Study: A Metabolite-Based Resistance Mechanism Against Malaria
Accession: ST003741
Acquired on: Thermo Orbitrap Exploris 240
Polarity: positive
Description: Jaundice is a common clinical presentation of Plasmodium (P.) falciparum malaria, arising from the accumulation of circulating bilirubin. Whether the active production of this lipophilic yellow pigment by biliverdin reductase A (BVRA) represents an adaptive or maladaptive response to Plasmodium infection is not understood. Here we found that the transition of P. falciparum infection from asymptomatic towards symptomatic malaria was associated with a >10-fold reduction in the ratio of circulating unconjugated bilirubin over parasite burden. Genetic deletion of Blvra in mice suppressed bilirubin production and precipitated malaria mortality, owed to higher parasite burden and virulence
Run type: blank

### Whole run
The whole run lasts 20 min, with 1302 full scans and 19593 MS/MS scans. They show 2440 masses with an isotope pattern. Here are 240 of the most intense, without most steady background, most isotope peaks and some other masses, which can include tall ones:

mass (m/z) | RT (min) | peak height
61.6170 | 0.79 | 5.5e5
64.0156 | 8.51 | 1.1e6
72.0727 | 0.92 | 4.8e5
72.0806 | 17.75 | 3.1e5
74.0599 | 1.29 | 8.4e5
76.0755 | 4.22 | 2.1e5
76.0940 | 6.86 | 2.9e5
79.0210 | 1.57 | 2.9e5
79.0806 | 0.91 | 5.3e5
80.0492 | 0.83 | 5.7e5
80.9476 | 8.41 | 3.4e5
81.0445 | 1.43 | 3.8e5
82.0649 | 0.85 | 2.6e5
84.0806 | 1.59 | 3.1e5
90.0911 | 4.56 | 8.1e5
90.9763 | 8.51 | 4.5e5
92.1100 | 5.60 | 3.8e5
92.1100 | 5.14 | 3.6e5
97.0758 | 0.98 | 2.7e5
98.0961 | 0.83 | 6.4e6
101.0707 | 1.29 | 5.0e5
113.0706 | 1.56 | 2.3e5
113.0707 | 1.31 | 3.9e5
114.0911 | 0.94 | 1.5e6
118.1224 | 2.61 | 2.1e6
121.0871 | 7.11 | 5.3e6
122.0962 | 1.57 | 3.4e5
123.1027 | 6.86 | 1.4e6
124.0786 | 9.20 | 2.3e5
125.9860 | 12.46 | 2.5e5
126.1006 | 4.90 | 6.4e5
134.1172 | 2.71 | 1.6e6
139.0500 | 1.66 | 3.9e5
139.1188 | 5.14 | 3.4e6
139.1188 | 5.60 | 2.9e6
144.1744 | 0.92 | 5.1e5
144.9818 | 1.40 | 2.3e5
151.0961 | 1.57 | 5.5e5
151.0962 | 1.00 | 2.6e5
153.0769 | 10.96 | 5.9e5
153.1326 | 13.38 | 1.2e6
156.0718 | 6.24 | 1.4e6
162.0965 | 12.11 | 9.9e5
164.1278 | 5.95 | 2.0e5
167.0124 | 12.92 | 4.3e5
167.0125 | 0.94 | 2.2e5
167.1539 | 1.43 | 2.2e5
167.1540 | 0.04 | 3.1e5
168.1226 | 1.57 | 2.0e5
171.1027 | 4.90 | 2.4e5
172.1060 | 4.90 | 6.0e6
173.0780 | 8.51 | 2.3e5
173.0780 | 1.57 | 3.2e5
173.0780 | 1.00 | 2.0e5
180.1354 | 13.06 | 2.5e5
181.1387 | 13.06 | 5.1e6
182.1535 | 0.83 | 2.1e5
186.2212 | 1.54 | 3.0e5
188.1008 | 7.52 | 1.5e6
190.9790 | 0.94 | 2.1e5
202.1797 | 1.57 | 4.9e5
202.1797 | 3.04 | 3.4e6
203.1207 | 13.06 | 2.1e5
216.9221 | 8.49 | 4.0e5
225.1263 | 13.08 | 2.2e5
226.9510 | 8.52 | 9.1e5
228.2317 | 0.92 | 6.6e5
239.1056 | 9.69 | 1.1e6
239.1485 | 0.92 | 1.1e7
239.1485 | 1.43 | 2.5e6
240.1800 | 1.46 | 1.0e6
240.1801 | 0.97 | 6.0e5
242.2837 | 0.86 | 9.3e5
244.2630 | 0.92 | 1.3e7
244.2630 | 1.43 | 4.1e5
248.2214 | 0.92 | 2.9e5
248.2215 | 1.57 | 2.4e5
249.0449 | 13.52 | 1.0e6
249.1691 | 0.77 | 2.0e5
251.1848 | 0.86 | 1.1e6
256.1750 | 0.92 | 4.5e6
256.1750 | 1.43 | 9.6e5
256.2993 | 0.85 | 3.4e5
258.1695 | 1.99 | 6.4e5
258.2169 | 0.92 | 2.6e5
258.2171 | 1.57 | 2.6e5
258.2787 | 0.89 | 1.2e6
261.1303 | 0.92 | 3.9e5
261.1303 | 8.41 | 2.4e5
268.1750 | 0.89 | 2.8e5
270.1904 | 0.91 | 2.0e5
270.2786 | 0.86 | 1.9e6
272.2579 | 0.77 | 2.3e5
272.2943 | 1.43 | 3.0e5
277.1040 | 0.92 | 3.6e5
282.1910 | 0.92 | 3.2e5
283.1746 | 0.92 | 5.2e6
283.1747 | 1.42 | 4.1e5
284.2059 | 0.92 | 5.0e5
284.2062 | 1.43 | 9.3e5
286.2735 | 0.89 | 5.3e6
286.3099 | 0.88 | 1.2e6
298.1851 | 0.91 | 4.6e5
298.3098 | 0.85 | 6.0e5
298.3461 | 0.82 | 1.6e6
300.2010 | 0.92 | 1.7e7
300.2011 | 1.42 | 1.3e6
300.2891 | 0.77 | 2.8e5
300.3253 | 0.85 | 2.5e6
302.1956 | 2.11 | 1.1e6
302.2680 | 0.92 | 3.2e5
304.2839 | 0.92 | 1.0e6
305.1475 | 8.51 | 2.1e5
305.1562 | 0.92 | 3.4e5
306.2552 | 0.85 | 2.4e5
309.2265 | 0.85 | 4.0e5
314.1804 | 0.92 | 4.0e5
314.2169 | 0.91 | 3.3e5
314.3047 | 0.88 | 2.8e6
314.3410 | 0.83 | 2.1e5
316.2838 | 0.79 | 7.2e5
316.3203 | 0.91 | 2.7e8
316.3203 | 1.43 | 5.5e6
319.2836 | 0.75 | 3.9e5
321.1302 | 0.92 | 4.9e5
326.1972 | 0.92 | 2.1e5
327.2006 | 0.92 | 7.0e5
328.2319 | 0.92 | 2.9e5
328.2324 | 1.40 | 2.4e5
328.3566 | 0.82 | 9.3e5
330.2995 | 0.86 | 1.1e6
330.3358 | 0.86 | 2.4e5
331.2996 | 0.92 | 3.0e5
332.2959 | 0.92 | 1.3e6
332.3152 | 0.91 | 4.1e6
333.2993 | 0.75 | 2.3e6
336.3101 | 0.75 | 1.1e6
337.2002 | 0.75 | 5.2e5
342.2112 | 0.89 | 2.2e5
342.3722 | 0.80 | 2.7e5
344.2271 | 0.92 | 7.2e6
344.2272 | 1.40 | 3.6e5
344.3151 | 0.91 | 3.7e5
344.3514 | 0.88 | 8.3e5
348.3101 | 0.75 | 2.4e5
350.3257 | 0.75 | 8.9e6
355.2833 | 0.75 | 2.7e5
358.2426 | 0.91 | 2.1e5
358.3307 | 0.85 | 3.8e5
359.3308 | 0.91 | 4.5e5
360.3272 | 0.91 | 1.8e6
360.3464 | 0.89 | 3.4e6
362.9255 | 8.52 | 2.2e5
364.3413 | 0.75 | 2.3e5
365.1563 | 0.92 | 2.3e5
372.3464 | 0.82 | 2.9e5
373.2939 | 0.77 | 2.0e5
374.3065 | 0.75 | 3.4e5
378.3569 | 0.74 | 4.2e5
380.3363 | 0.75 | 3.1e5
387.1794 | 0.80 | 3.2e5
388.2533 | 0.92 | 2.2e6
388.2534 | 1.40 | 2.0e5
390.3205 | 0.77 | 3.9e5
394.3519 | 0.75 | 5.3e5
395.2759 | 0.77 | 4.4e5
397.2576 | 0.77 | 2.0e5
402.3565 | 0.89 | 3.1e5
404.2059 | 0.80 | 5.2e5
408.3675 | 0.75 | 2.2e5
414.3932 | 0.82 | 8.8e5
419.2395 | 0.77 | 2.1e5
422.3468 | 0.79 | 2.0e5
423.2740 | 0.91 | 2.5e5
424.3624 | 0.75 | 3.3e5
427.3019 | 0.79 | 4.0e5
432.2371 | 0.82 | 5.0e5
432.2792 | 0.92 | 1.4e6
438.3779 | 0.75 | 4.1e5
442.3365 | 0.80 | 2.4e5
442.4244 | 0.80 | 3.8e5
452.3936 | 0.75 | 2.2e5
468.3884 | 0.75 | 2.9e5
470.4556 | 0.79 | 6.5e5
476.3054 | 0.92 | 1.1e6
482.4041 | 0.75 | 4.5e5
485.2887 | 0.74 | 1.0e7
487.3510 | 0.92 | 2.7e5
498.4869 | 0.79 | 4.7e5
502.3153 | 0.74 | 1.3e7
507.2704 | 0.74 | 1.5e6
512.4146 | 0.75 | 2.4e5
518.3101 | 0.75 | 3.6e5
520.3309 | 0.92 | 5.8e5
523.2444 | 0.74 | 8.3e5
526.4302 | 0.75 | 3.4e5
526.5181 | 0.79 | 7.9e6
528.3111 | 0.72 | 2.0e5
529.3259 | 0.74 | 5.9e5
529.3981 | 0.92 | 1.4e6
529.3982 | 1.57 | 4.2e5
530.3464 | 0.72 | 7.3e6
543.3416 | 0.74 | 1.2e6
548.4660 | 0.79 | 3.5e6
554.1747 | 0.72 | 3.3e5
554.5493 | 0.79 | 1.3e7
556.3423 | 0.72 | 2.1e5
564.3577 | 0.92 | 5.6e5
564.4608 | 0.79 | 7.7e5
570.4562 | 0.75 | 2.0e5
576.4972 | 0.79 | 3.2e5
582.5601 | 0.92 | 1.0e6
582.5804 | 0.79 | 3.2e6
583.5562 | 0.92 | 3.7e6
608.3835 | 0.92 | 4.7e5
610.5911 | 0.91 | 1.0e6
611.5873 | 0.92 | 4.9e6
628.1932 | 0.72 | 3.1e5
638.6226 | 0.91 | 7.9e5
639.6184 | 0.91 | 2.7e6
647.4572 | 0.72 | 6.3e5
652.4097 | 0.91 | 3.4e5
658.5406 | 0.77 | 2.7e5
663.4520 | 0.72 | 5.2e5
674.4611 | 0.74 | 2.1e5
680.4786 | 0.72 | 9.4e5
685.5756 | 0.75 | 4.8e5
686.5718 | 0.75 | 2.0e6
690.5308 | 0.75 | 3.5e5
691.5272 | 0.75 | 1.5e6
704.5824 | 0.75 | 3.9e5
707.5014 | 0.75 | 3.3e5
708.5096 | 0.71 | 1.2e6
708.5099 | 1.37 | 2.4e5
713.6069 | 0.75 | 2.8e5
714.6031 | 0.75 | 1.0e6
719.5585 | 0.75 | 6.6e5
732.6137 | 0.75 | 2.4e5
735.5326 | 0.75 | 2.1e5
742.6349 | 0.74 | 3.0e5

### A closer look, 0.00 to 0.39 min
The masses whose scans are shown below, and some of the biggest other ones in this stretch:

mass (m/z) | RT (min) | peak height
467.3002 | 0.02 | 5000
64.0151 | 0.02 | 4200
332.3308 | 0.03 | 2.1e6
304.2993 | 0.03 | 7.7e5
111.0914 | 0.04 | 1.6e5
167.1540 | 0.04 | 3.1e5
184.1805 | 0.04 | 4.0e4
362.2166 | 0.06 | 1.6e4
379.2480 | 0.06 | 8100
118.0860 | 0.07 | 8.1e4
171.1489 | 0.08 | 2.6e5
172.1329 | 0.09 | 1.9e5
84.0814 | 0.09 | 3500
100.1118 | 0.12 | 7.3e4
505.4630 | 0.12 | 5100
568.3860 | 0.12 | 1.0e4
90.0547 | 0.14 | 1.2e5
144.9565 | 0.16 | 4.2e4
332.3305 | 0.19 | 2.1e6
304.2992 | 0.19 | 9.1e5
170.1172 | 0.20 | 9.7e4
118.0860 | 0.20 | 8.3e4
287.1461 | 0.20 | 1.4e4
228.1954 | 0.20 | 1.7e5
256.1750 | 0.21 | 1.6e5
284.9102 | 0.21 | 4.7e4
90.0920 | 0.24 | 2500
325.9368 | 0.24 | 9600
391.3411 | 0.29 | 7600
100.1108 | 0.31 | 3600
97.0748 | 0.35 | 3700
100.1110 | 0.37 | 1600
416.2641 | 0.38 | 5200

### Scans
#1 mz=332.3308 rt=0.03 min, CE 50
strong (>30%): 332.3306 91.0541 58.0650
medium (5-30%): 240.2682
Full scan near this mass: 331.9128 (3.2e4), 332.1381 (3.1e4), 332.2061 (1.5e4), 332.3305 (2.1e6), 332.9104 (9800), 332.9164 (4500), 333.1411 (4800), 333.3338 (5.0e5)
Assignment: Benzyl-dimethyl-tetradecylammonium, CCCCCCCCCCCCCC[N+](C)(C)Cc1ccccc1 or a close isomer (C23H42N, [M]+). Class: Benzene and substituted derivatives.
Peak assignments: 58.0650: C3H8N+; 91.0541: C7H7+; 240.2682: C16H34N+ (loss of C7H8); 332.3306: C23H42N+ (precursor)

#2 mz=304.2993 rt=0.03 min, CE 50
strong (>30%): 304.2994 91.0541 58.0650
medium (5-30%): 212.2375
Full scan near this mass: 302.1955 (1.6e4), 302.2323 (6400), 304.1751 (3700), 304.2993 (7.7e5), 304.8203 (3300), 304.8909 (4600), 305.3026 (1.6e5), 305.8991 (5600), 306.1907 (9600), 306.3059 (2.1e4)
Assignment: The ion is C21H38N+. Class: Benzene and substituted derivatives.
Peak assignments: 58.0650: C3H8N+; 91.0541: C7H7+; 212.2375: C14H30N+ (loss of C7H8); 304.2994: C21H38N+ (precursor)

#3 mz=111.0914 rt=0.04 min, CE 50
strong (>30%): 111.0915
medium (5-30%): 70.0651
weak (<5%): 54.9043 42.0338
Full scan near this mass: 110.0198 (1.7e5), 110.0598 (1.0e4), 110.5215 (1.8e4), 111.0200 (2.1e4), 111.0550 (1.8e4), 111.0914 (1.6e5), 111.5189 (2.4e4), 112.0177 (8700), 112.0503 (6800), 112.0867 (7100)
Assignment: The ion is C6H11N2+.
Peak assignments: 42.0338: C2H4N+ (loss of C4H7N); 70.0651: C4H8N+ (loss of C2H3N); 111.0915: C6H11N2+ (precursor)

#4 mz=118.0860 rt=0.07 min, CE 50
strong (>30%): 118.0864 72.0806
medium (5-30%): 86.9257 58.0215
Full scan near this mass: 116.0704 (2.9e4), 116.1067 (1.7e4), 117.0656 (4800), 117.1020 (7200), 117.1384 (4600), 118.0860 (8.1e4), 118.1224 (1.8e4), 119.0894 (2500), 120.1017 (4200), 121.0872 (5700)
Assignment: The ion is C5H12NO2+. Class: Carboxylic acids and derivatives.
Peak assignments: 72.0806: C4H10N+ (loss of CH2O2); 118.0864: C5H12NO2+ (precursor)

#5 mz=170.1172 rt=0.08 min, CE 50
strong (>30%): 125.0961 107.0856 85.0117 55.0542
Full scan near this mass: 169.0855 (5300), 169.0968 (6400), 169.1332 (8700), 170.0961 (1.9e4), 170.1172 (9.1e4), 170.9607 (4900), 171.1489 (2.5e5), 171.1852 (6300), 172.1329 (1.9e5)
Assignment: The ion is C9H16NO2+.
Peak assignments: 55.0542: C4H7+ (loss of C5H9NO2); 107.0856: C8H11+ (loss of CH5NO2); 125.0961: C8H13O+ (loss of CH3NO)

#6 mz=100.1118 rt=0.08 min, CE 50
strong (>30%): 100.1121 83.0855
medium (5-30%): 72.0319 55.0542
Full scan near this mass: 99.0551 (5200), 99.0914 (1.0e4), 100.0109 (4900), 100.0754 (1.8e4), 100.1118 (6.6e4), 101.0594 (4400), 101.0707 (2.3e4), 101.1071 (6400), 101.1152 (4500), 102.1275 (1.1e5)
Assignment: The ion is C6H14N+.
Peak assignments: 55.0542: C4H7+ (loss of C2H7N); 83.0855: C6H11+ (loss of NH3); 100.1121: C6H14N+ (precursor)

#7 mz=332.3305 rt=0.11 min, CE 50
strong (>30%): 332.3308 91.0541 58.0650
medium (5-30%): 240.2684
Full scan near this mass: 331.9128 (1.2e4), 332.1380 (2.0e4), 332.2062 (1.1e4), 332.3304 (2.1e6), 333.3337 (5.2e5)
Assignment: The ion is C23H42N+. Class: Benzene and substituted derivatives.
Peak assignments: 58.0650: C3H8N+; 91.0541: C7H7+; 240.2684: C16H34N+ (loss of C7H8); 332.3308: C23H42N+ (precursor)

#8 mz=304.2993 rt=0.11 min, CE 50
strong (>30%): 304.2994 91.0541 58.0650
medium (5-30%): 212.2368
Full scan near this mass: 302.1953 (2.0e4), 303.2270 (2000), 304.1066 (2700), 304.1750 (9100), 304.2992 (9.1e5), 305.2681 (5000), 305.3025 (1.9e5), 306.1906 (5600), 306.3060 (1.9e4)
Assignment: Benzododecinium, CCCCCCCCCCCC[N+](C)(C)Cc1ccccc1 or a close isomer (C21H38N, [M]+). Class: Benzene and substituted derivatives.
Peak assignments: 58.0650: C3H8N+; 91.0541: C7H7+; 212.2368: C14H30N+ (loss of C7H8); 304.2994: C21H38N+ (precursor)

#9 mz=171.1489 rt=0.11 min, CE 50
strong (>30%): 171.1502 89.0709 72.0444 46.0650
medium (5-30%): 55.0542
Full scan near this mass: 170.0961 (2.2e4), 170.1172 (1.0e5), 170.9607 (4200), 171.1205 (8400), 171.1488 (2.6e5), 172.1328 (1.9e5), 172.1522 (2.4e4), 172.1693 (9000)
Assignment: Best structure, with high confidence: 3-Cyclohexyl-1,1-dimethylurea, CN(C)C(=O)NC1CCCCC1 (C9H18N2O, [M+H]+). Class: Organic carbonic acids and derivatives.
Peak assignments: 46.0650: C2H8N+ (loss of C7H11NO); 55.0542: C4H7+ (loss of C5H12N2O); 72.0444: C3H6NO+ (loss of C6H13N); 89.0709: C3H9N2O+ (loss of C6H10); 171.1502: C9H19N2O+ (precursor)
Structure candidates for C9H18N2O [M+H]+, most likely first: 3-Cyclohexyl-1,1-dimethylurea, CN(C)C(=O)NC1CCCCC1 0.92; not listed 0.08

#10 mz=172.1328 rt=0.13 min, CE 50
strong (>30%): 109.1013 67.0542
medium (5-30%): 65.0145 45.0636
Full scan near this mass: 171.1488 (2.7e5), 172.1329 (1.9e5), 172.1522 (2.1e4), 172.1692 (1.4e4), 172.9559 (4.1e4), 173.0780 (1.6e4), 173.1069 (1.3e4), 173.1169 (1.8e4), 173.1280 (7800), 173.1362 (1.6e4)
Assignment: The ion is C9H18NO2+.
Peak assignments: 67.0542: C5H7+ (loss of C4H11NO2); 109.1013: C8H13+ (loss of CH5NO2)

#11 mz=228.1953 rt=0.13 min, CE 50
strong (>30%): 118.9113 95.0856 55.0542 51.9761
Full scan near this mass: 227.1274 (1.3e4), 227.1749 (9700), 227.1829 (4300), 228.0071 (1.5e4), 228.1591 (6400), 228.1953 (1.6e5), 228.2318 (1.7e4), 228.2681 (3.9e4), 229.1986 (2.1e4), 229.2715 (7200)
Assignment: The ion is C13H26NO2+.
Peak assignments: 55.0542: C4H7+ (loss of C9H19NO2); 95.0856: C7H11+ (loss of C6H15NO2)

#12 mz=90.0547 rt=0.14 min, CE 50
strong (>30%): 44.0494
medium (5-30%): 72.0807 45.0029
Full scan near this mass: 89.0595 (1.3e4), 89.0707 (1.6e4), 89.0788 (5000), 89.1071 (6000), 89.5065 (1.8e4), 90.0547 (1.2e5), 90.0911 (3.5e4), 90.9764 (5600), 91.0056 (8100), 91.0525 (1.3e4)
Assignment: The ion is C3H8NO2+.
Peak assignments: 44.0494: C2H6N+ (loss of CH2O2)
Structure candidates for C3H7NO2 [M+H]+, most likely first: Alanine, CC(N)C(=O)O 0.20; Sarcosine, CNCC(=O)O 0.03; not listed 0.77

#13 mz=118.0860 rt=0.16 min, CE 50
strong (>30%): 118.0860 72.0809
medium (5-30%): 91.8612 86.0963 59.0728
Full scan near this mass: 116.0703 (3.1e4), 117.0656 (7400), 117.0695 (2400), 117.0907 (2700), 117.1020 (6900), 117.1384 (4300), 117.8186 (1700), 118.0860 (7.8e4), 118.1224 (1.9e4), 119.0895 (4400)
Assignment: The ion is C5H12NO2+. Class: Carboxylic acids and derivatives.
Peak assignments: 72.0809: C4H10N+ (loss of CH2O2); 118.0860: C5H12NO2+ (precursor)

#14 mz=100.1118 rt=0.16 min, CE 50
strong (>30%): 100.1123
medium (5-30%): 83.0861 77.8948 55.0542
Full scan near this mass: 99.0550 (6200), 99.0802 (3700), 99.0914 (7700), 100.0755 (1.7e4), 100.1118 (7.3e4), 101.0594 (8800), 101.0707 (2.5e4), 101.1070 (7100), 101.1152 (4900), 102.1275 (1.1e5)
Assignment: The ion is C6H14N+.
Peak assignments: 55.0542: C4H7+ (loss of C2H7N); 83.0861: C6H11+ (loss of NH3); 100.1123: C6H14N+ (precursor)

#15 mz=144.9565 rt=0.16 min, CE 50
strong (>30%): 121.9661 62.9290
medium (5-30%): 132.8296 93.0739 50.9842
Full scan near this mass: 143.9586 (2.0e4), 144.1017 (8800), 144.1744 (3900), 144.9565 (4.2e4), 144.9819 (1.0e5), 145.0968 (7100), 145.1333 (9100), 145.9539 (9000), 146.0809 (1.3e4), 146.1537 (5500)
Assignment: Reads as inorganic or metal-containing ion. The spectrum may be mixed.

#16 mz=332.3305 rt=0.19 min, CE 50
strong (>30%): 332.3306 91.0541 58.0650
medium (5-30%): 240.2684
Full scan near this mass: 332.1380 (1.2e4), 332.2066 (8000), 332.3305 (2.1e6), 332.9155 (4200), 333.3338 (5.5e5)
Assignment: Benzyl-dimethyl-tetradecylammonium, CCCCCCCCCCCCCC[N+](C)(C)Cc1ccccc1 or a close isomer (C23H42N, [M]+). Class: Benzene and substituted derivatives.
Peak assignments: 58.0650: C3H8N+; 91.0541: C7H7+; 240.2684: C16H34N+ (loss of C7H8); 332.3306: C23H42N+ (precursor)

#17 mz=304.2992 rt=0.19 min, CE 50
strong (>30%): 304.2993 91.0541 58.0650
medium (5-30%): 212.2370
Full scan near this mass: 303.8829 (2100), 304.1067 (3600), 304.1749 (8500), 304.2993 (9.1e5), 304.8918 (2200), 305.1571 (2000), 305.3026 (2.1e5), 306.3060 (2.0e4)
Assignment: The ion is C21H38N+. Class: Benzene and substituted derivatives.
Peak assignments: 58.0650: C3H8N+; 91.0541: C7H7+; 212.2370: C14H30N+ (loss of C7H8); 304.2993: C21H38N+ (precursor)

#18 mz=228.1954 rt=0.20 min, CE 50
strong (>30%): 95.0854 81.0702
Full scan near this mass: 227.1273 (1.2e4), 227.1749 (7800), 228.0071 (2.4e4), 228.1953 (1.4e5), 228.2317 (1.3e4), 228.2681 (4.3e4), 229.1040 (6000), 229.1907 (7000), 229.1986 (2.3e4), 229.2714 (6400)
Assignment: The ion is C13H26NO2+.
Peak assignments: 81.0702: C6H9+ (loss of C7H17NO2); 95.0854: C7H11+ (loss of C6H15NO2)

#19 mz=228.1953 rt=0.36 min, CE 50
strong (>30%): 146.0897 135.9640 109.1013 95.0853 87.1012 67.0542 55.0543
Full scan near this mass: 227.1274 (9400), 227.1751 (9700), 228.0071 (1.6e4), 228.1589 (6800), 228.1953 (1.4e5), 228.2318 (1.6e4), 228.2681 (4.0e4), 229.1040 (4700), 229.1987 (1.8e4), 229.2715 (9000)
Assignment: The ion is C13H26NO2+.
Peak assignments: 55.0543: C4H7+ (loss of C9H19NO2); 67.0542: C5H7+ (loss of C8H19NO2); 95.0853: C7H11+ (loss of C6H15NO2); 109.1013: C8H13+ (loss of C5H13NO2)

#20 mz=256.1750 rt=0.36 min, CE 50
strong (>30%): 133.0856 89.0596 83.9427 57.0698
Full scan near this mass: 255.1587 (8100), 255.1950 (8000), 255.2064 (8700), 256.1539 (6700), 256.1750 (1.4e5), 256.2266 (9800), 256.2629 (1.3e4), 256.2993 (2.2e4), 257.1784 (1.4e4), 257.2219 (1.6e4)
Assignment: The ion is C10H26NO6+. This ion alone may not settle the call.
Peak assignments: 57.0698: C4H9+; 89.0596: C4H9O2+; 133.0856: C6H13O3+

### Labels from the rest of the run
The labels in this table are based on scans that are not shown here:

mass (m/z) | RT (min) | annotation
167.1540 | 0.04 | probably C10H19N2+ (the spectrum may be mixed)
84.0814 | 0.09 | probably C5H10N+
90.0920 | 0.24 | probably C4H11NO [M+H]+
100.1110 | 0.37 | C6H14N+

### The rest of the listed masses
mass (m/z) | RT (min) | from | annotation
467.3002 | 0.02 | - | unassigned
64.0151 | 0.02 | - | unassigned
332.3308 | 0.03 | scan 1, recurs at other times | Benzyl-dimethyl-tetradecylammonium or an isomer, C23H42N [M]+, usually a lab contaminant (perhaps background, or a peak's tail)
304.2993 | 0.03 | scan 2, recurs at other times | C21H38N+ (perhaps background, or a peak's tail)
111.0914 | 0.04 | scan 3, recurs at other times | C6H11N2+ (perhaps background, or a peak's tail)
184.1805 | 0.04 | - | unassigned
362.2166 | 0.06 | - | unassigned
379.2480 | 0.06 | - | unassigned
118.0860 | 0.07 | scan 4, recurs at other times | C5H12NO2+ (perhaps background, or a peak's tail)
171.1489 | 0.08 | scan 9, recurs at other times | 3-Cyclohexyl-1,1-dimethylurea, C9H18N2O [M+H]+ (perhaps background, or a peak's tail)
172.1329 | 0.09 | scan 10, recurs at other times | C9H18NO2+ (perhaps background, or a peak's tail)
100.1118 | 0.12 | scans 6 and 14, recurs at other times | C6H14N+ (perhaps background, or a peak's tail)
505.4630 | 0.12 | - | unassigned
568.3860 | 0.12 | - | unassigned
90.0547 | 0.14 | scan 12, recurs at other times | C3H8NO2+ (perhaps background, or a peak's tail)
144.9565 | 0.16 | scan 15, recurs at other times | probably an inorganic or metal-containing ion (perhaps background, or a peak's tail)
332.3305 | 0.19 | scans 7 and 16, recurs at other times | Benzyl-dimethyl-tetradecylammonium or an isomer, C23H42N [M]+, usually a lab contaminant (perhaps background, or a peak's tail)
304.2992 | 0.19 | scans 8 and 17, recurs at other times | Benzododecinium or an isomer, C21H38N [M]+, usually a lab contaminant (perhaps background, or a peak's tail)
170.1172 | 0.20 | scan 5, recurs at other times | C9H16NO2+ (perhaps background, or a peak's tail)
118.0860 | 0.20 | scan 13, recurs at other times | C5H12NO2+ (perhaps background, or a peak's tail)
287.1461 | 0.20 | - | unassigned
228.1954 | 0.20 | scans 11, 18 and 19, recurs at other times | C13H26NO2+ (perhaps background, or a peak's tail)
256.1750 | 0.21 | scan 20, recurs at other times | probably C10H26NO6+ (perhaps background, or a peak's tail)
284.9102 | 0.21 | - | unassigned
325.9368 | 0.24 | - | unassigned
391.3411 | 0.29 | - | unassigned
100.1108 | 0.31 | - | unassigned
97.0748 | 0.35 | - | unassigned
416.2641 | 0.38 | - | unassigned